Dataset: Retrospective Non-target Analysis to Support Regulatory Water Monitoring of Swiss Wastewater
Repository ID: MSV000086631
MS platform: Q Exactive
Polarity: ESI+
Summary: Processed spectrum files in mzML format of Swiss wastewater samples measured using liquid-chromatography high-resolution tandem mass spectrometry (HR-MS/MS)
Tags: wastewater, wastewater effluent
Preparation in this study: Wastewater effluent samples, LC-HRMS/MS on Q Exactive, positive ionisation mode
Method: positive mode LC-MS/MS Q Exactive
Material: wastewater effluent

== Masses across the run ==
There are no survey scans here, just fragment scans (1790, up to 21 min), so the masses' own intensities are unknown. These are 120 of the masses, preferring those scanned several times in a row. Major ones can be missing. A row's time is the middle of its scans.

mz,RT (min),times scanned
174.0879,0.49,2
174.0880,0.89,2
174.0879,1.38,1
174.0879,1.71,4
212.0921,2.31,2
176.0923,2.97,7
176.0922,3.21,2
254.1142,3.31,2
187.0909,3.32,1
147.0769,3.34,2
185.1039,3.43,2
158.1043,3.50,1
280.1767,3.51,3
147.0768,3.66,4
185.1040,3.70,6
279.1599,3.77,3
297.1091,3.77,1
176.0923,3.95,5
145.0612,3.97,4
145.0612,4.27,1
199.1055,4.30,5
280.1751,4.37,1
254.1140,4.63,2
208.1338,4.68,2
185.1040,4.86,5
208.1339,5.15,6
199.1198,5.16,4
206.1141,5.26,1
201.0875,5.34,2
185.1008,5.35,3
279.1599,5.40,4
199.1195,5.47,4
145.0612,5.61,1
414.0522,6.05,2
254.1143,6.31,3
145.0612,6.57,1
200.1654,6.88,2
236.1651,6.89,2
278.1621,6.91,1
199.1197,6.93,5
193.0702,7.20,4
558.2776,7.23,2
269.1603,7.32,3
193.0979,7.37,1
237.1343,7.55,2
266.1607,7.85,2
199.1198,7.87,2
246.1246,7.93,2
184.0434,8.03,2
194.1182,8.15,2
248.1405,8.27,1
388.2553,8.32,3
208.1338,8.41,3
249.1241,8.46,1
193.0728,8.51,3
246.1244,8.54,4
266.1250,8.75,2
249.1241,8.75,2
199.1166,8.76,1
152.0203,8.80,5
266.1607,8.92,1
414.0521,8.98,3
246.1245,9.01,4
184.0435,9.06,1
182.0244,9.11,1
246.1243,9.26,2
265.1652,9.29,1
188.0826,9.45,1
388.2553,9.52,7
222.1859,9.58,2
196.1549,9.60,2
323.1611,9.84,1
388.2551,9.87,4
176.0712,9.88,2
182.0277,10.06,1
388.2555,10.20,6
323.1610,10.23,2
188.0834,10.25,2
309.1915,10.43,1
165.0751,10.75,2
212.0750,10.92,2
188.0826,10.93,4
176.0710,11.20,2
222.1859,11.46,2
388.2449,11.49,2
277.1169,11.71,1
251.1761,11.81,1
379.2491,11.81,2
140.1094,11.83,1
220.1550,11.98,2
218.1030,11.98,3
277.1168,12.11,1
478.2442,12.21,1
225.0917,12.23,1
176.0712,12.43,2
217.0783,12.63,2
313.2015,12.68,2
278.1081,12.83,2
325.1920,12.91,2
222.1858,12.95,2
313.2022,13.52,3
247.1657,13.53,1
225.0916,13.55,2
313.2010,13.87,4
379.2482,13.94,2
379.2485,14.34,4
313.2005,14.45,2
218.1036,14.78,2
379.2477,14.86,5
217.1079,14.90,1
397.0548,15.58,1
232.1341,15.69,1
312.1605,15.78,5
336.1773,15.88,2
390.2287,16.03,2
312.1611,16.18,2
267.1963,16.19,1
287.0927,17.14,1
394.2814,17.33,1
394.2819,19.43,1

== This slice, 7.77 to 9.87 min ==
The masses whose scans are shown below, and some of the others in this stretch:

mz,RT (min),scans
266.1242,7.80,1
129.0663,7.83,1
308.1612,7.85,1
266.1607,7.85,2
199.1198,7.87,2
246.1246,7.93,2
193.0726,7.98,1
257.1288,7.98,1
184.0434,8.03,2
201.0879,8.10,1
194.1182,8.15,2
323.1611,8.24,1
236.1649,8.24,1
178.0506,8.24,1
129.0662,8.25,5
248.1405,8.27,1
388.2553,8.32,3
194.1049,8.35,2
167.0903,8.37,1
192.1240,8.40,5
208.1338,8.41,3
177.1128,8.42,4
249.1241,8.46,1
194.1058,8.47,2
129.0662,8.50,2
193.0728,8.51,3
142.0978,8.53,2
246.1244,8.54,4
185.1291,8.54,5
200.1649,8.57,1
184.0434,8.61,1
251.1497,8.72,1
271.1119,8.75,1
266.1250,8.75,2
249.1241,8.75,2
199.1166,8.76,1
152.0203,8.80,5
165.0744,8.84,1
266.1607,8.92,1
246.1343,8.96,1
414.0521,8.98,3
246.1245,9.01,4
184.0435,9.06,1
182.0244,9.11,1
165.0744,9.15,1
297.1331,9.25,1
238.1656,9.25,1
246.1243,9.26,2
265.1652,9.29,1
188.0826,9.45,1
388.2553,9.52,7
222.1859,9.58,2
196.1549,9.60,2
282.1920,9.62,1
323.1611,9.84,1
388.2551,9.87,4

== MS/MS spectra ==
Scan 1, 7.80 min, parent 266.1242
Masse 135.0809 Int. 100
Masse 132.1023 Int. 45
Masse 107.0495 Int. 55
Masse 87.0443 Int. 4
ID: Precursor ion composition C10H20NO7+; no structure assigned.
Annotated peaks:
- 107.0495 C7H7O+
- 132.1023 C6H14NO2+ (loss of C4H6O5)
- 135.0809 C9H11O+

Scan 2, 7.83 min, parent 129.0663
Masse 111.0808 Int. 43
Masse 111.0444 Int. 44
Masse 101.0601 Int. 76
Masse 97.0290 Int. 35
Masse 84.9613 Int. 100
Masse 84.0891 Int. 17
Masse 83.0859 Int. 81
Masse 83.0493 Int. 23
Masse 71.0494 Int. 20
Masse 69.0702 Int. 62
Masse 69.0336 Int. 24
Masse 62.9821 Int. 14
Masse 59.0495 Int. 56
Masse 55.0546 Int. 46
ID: Ion formula C5H9N2O2+; adduct and structure open.

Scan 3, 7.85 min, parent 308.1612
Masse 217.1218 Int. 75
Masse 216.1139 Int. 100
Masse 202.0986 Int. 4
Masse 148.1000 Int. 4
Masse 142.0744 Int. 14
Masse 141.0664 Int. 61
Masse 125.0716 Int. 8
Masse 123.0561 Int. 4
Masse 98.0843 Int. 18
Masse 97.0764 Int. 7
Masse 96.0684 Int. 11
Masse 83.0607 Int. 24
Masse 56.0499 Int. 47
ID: Ranked ion formulas (unconfirmed): C15H22N3O4+ 0.78. The first would be C15H21N3O4 as [M+H]+. If C15H22N3O4+: assigned ions: 216.1139 C12H14N3O+, 202.0986 C11H12N3O+, 141.0664 C6H9N2O2+, 125.0716 C6H9N2O+, 123.0561 C6H7N2O+, 97.0764 C5H9N2+, 83.0607 C4H7N2+, 56.0499 C3H6N+.

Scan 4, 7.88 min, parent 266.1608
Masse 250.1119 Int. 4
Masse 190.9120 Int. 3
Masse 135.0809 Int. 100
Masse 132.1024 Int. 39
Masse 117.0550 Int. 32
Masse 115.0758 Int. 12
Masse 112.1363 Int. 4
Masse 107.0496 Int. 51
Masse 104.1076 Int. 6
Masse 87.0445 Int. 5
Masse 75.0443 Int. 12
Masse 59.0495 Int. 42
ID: Ion formula C11H24NO6+; adduct and structure open. This scan alone may not settle the call.
Annotated peaks:
- 59.0495 C3H7O+
- 75.0443 C3H7O2+ (loss of C8H17NO4)
- 87.0445 C4H7O2+ (loss of C7H17NO4)
- 107.0496 C7H7O+
- 115.0758 C6H11O2+ (loss of C5H13NO4)
- 117.0550 C5H9O3+ (loss of C6H15NO3)
- 135.0809 C9H11O+

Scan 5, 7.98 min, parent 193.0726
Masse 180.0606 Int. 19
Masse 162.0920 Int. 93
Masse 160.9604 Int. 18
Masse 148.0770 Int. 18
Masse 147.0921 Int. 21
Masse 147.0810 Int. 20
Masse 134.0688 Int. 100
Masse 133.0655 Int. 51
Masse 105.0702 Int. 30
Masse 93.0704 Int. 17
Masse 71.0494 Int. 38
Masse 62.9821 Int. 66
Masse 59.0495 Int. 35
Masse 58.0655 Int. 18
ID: By mass alone: 71.0494 C4H7O+, 59.0495 C3H7O+, 58.0655 C3H8N+.

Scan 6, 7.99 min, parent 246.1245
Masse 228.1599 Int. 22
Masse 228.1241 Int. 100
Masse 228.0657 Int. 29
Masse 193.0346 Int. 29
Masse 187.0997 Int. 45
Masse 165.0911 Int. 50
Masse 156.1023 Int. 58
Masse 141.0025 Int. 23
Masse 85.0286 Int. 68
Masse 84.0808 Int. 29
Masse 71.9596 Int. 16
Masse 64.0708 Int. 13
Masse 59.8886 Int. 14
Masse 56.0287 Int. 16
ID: By mass alone: 156.1023 C8H14NO2+, 85.0286 C4H5O2+, 84.0808 C5H10N+. Commonly read as 84.0808 (lysine or pipecolate immonium), though other structures fit.

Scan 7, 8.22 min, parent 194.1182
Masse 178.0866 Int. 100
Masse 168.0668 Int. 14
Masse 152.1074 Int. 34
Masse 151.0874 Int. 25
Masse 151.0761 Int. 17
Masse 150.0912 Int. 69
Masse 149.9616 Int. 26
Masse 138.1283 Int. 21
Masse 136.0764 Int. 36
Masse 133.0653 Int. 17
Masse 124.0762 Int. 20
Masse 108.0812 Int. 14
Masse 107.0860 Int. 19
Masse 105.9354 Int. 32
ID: Tentative composition C11H16NO2+.
Annotated peaks:
- 107.0860 C8H11+ (loss of C3H5NO2)
- 108.0812 C7H10N+ (loss of C4H6O2)
- 124.0762 C7H10NO+ (loss of C4H6O)
- 133.0653 C9H9O+ (loss of C2H7NO)
- 136.0764 C8H10NO+ (loss of C3H6O)
- 138.1283 C9H16N+ (loss of C2O2)
- 150.0912 C9H12NO+ (loss of C2H4O)
- 151.0761 C9H11O2+ (loss of C2H5N)
- 152.1074 C9H14NO+ (loss of C2H2O)
- 178.0866 C10H12NO2+ (loss of CH4)

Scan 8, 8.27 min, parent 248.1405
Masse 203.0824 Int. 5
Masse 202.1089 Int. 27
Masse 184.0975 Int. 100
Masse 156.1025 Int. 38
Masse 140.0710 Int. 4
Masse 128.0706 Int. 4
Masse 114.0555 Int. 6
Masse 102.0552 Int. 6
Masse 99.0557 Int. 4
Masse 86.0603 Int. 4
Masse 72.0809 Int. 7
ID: By mass alone: 156.1025 C8H14NO2+, 114.0555 C5H8NO2+, 102.0552 C4H8NO2+, 72.0809 C4H10N+.

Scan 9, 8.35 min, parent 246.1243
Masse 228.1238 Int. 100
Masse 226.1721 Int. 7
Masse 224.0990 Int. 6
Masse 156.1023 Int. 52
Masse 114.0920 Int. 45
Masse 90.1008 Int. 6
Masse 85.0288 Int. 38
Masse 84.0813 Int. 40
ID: By mass alone: 156.1023 C8H14NO2+, 114.0920 C6H12NO+, 85.0288 C4H5O2+, 84.0813 C5H10N+. Commonly read as 84.0813 (lysine or pipecolate immonium), though other structures fit.

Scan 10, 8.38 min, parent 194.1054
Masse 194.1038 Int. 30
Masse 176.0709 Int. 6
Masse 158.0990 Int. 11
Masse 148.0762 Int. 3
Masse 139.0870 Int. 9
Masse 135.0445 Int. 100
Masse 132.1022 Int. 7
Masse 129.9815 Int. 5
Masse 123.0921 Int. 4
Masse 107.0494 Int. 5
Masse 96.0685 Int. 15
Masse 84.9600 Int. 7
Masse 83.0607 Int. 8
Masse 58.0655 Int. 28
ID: By mass alone: 139.0870 C7H11N2O+, 83.0607 C4H7N2+, 58.0655 C3H8N+.

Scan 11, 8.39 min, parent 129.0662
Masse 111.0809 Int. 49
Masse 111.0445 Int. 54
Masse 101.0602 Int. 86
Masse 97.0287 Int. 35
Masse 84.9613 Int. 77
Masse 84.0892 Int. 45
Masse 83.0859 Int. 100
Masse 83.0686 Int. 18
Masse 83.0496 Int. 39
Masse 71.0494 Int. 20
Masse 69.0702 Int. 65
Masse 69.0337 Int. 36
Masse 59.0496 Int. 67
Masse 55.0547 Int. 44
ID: Ion formula C5H9N2O2+; adduct and structure open.

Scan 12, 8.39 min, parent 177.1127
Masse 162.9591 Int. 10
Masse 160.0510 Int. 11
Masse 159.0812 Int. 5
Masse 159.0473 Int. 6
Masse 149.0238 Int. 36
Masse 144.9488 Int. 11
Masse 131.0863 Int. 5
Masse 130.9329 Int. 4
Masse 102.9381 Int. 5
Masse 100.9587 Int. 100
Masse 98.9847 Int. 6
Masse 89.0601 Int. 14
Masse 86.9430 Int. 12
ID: Tentative composition C8H17O4+. The call may need more than this one scan. Some main peaks are unassigned, so the spectrum may be mixed.

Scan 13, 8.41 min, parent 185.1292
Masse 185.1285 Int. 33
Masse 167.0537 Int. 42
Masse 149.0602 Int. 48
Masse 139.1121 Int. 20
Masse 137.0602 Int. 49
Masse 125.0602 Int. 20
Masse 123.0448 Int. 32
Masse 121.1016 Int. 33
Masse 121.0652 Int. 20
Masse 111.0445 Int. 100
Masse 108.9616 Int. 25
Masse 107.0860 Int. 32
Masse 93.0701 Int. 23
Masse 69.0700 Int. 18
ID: Tentative composition C9H17N2O2+.
Annotated peaks:
- 69.0700 C5H9+ (loss of C4H8N2O2)
- 93.0701 C7H9+ (loss of C2H8N2O2)
- 107.0860 C8H11+ (loss of CH6N2O2)
- 111.0445 C6H7O2+ (loss of C3H10N2)
- 121.0652 C8H9O+
- 125.0602 C7H9O2+ (loss of C2H8N2)
- 185.1285 C9H17N2O2+ precursor

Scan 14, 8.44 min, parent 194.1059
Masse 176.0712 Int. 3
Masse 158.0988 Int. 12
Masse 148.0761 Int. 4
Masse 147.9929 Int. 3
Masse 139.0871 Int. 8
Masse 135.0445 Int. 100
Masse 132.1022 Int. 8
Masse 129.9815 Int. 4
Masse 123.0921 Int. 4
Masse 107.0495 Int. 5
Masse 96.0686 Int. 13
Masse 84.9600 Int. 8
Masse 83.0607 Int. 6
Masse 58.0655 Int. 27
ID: By mass alone: 139.0871 C7H11N2O+, 83.0607 C4H7N2+, 58.0655 C3H8N+.

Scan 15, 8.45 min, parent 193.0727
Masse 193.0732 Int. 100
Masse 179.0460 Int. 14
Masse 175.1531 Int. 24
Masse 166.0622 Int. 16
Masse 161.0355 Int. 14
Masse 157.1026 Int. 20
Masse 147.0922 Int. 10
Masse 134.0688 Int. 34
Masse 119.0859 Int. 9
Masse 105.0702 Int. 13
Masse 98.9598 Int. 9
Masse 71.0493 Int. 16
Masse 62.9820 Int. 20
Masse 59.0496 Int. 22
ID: Tentative composition C8H9N4O2+. This scan alone may not settle the call.

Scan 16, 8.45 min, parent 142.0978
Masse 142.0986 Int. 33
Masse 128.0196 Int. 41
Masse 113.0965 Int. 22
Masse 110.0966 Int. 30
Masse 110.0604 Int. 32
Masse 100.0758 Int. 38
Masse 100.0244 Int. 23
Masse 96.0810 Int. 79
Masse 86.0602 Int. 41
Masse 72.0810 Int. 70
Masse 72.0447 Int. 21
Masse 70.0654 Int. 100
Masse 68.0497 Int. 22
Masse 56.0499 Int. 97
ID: C6H12N3O+; most likely C6H11N3O as [M+H]+. No structure assigned.
Annotated peaks:
- 56.0499 C3H6N+ (loss of C3H6N2O)
- 68.0497 C4H6N+ (loss of C2H6N2O)
- 70.0654 C4H8N+ (loss of C2H4N2O)
- 72.0447 C3H6NO+ (loss of C3H6N2)
- 72.0810 C4H10N+ (loss of C2H2N2O)
- 86.0602 C4H8NO+ (loss of C2H4N2)
- 100.0758 C5H10NO+ (loss of CH2N2)
- 142.0986 C6H12N3O+ precursor

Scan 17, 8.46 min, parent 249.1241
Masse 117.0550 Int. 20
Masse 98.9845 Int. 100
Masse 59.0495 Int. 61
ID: By mass alone: 117.0550 C5H9O3+, 59.0495 C3H7O+.

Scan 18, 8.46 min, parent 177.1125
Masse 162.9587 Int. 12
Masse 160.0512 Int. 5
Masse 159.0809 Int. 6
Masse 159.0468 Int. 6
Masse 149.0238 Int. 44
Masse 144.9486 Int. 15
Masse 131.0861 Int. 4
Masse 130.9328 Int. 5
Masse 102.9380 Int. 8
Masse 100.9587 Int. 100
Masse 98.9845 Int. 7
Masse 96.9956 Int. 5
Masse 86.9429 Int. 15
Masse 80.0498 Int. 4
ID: Tentative composition C8H17O4+. The call may need more than this one scan. Some main peaks are unassigned, so the spectrum may be mixed.

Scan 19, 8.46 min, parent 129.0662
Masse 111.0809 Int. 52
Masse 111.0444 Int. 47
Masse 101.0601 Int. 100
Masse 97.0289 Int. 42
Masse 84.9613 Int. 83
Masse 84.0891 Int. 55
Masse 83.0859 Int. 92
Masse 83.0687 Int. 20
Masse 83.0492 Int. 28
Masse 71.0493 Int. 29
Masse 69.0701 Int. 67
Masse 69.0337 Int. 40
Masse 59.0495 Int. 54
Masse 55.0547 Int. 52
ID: Ion formula C5H9N2O2+; adduct and structure open.

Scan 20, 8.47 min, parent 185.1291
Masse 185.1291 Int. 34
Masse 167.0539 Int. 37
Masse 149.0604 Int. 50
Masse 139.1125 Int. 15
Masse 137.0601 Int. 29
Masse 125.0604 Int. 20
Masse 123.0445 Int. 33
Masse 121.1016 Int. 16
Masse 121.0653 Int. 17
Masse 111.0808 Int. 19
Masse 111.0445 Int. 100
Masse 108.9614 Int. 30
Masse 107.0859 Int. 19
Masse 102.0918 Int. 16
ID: Tentative composition C9H17N2O2+.
Annotated peaks:
- 102.0918 C5H12NO+ (loss of C4H5NO)
- 107.0859 C8H11+ (loss of CH6N2O2)
- 111.0445 C6H7O2+ (loss of C3H10N2)
- 111.0808 C7H11O+ (loss of C2H6N2O)
- 121.0653 C8H9O+
- 125.0604 C7H9O2+ (loss of C2H8N2)
- 185.1291 C9H17N2O2+ precursor

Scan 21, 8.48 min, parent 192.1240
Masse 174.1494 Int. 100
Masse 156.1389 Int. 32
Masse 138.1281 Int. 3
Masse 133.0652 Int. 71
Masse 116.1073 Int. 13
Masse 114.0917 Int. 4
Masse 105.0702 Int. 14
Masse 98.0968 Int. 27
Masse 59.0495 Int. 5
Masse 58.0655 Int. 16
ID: By mass alone: 116.1073 C6H14NO+, 98.0968 C6H12N+, 59.0495 C3H7O+, 58.0655 C3H8N+.

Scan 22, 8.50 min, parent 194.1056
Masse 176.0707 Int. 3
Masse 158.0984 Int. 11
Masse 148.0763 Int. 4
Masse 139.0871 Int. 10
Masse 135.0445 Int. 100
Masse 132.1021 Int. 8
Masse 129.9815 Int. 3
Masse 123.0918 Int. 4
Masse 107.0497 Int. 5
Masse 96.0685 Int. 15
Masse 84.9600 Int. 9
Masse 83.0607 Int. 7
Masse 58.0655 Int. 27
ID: By mass alone: 139.0871 C7H11N2O+, 83.0607 C4H7N2+, 58.0655 C3H8N+.

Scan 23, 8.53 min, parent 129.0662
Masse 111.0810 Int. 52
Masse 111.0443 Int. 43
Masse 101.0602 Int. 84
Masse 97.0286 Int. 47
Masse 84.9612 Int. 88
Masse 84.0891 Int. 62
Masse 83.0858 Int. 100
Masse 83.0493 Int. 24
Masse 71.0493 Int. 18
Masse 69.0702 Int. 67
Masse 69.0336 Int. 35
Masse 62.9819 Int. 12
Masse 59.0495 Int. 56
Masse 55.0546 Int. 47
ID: Ion formula C5H9N2O2+; adduct and structure open.

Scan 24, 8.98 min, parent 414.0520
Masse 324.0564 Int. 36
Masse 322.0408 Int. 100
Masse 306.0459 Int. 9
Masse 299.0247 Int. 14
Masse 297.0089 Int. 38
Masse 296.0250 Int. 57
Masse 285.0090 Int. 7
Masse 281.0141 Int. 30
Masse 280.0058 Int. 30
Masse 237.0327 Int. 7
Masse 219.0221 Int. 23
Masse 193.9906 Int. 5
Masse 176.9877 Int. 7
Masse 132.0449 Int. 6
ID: Ranked ion formulas (unconfirmed): C18H18Cl2NO6+ 0.36.

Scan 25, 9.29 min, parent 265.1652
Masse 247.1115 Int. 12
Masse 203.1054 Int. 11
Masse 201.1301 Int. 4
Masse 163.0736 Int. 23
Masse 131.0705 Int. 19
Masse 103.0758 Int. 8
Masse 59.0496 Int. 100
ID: C12H25O6+; most likely C12H24O6 as [M+H]+. No structure assigned.
Annotated peaks:
- 59.0496 C3H7O+
- 103.0758 C5H11O2+ (loss of C7H14O4)
- 131.0705 C6H11O3+ (loss of C6H14O3)

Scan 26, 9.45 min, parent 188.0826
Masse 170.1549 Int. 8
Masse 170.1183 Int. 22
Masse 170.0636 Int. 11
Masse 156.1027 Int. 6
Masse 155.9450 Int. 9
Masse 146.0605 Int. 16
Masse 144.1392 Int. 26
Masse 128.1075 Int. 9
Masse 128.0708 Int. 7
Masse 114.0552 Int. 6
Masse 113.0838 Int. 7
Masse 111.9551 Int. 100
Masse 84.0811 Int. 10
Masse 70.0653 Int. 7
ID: By mass alone: 128.1075 C7H14NO+, 84.0811 C5H10N+, 70.0653 C4H8N+.

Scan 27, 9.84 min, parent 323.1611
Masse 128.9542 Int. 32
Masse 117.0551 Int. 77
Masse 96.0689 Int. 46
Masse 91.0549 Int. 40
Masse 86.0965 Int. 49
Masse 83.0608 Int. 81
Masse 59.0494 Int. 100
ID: Formula C16H22N2O5 ([M+H]+), rings plus double bonds: 7. No structure assigned.
Annotated peaks:
- 59.0494 C3H7O+
- 83.0608 C4H7N2+
- 86.0965 C5H12N+
- 91.0549 C7H7+
- 117.0551 C5H9O3+

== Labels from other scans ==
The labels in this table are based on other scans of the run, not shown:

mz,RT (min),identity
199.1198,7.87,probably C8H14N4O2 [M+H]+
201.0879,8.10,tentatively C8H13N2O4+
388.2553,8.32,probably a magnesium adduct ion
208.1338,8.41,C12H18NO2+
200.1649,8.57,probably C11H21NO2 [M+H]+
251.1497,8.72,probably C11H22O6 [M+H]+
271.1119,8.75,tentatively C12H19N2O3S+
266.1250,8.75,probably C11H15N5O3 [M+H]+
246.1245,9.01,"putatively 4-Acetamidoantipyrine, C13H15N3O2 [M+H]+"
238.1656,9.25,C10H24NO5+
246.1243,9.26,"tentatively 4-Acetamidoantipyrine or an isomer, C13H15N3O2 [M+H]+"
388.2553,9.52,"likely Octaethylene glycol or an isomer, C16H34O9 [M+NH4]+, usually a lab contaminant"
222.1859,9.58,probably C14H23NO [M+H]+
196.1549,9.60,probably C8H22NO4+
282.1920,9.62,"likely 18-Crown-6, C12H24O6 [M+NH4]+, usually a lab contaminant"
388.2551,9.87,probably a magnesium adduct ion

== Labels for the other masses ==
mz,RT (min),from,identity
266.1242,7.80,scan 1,C10H20NO7+
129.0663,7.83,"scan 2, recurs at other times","probably C5H9N2O2+ (perhaps background, or a peak's tail)"
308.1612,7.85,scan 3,unknown
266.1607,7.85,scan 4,probably C11H24NO6+
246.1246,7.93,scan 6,unknown
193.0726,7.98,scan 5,unknown
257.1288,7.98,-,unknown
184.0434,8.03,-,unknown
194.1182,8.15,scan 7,tentatively C11H16NO2+
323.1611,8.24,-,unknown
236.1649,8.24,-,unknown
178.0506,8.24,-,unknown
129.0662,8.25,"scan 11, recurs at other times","probably C5H9N2O2+ (perhaps background, or a peak's tail)"
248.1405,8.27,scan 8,unknown
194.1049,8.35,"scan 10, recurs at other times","unknown (perhaps background, or a peak's tail)"
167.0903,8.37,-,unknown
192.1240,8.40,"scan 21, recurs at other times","unknown (perhaps background, or a peak's tail)"
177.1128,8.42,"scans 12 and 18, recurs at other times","tentatively C8H17O4+ (the spectrum may be mixed) (perhaps background, or a peak's tail)"
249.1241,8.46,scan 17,unknown
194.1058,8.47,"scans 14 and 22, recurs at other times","unknown (perhaps background, or a peak's tail)"
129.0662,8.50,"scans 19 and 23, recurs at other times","probably C5H9N2O2+ (perhaps background, or a peak's tail)"
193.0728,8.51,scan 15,tentatively C8H9N4O2+
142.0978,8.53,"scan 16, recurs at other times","probably C6H11N3O [M+H]+ (perhaps background, or a peak's tail)"
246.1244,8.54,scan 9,unknown
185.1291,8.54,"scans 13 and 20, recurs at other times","tentatively C9H17N2O2+ (perhaps background, or a peak's tail)"
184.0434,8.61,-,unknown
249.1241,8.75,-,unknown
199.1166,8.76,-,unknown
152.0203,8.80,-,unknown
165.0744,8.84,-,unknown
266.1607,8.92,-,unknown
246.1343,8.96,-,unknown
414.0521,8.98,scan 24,unknown
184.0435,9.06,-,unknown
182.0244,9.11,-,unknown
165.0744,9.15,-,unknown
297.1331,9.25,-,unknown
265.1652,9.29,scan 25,probably C12H24O6 [M+H]+
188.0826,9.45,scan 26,unknown
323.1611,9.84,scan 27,probably C16H22N2O5 [M+H]+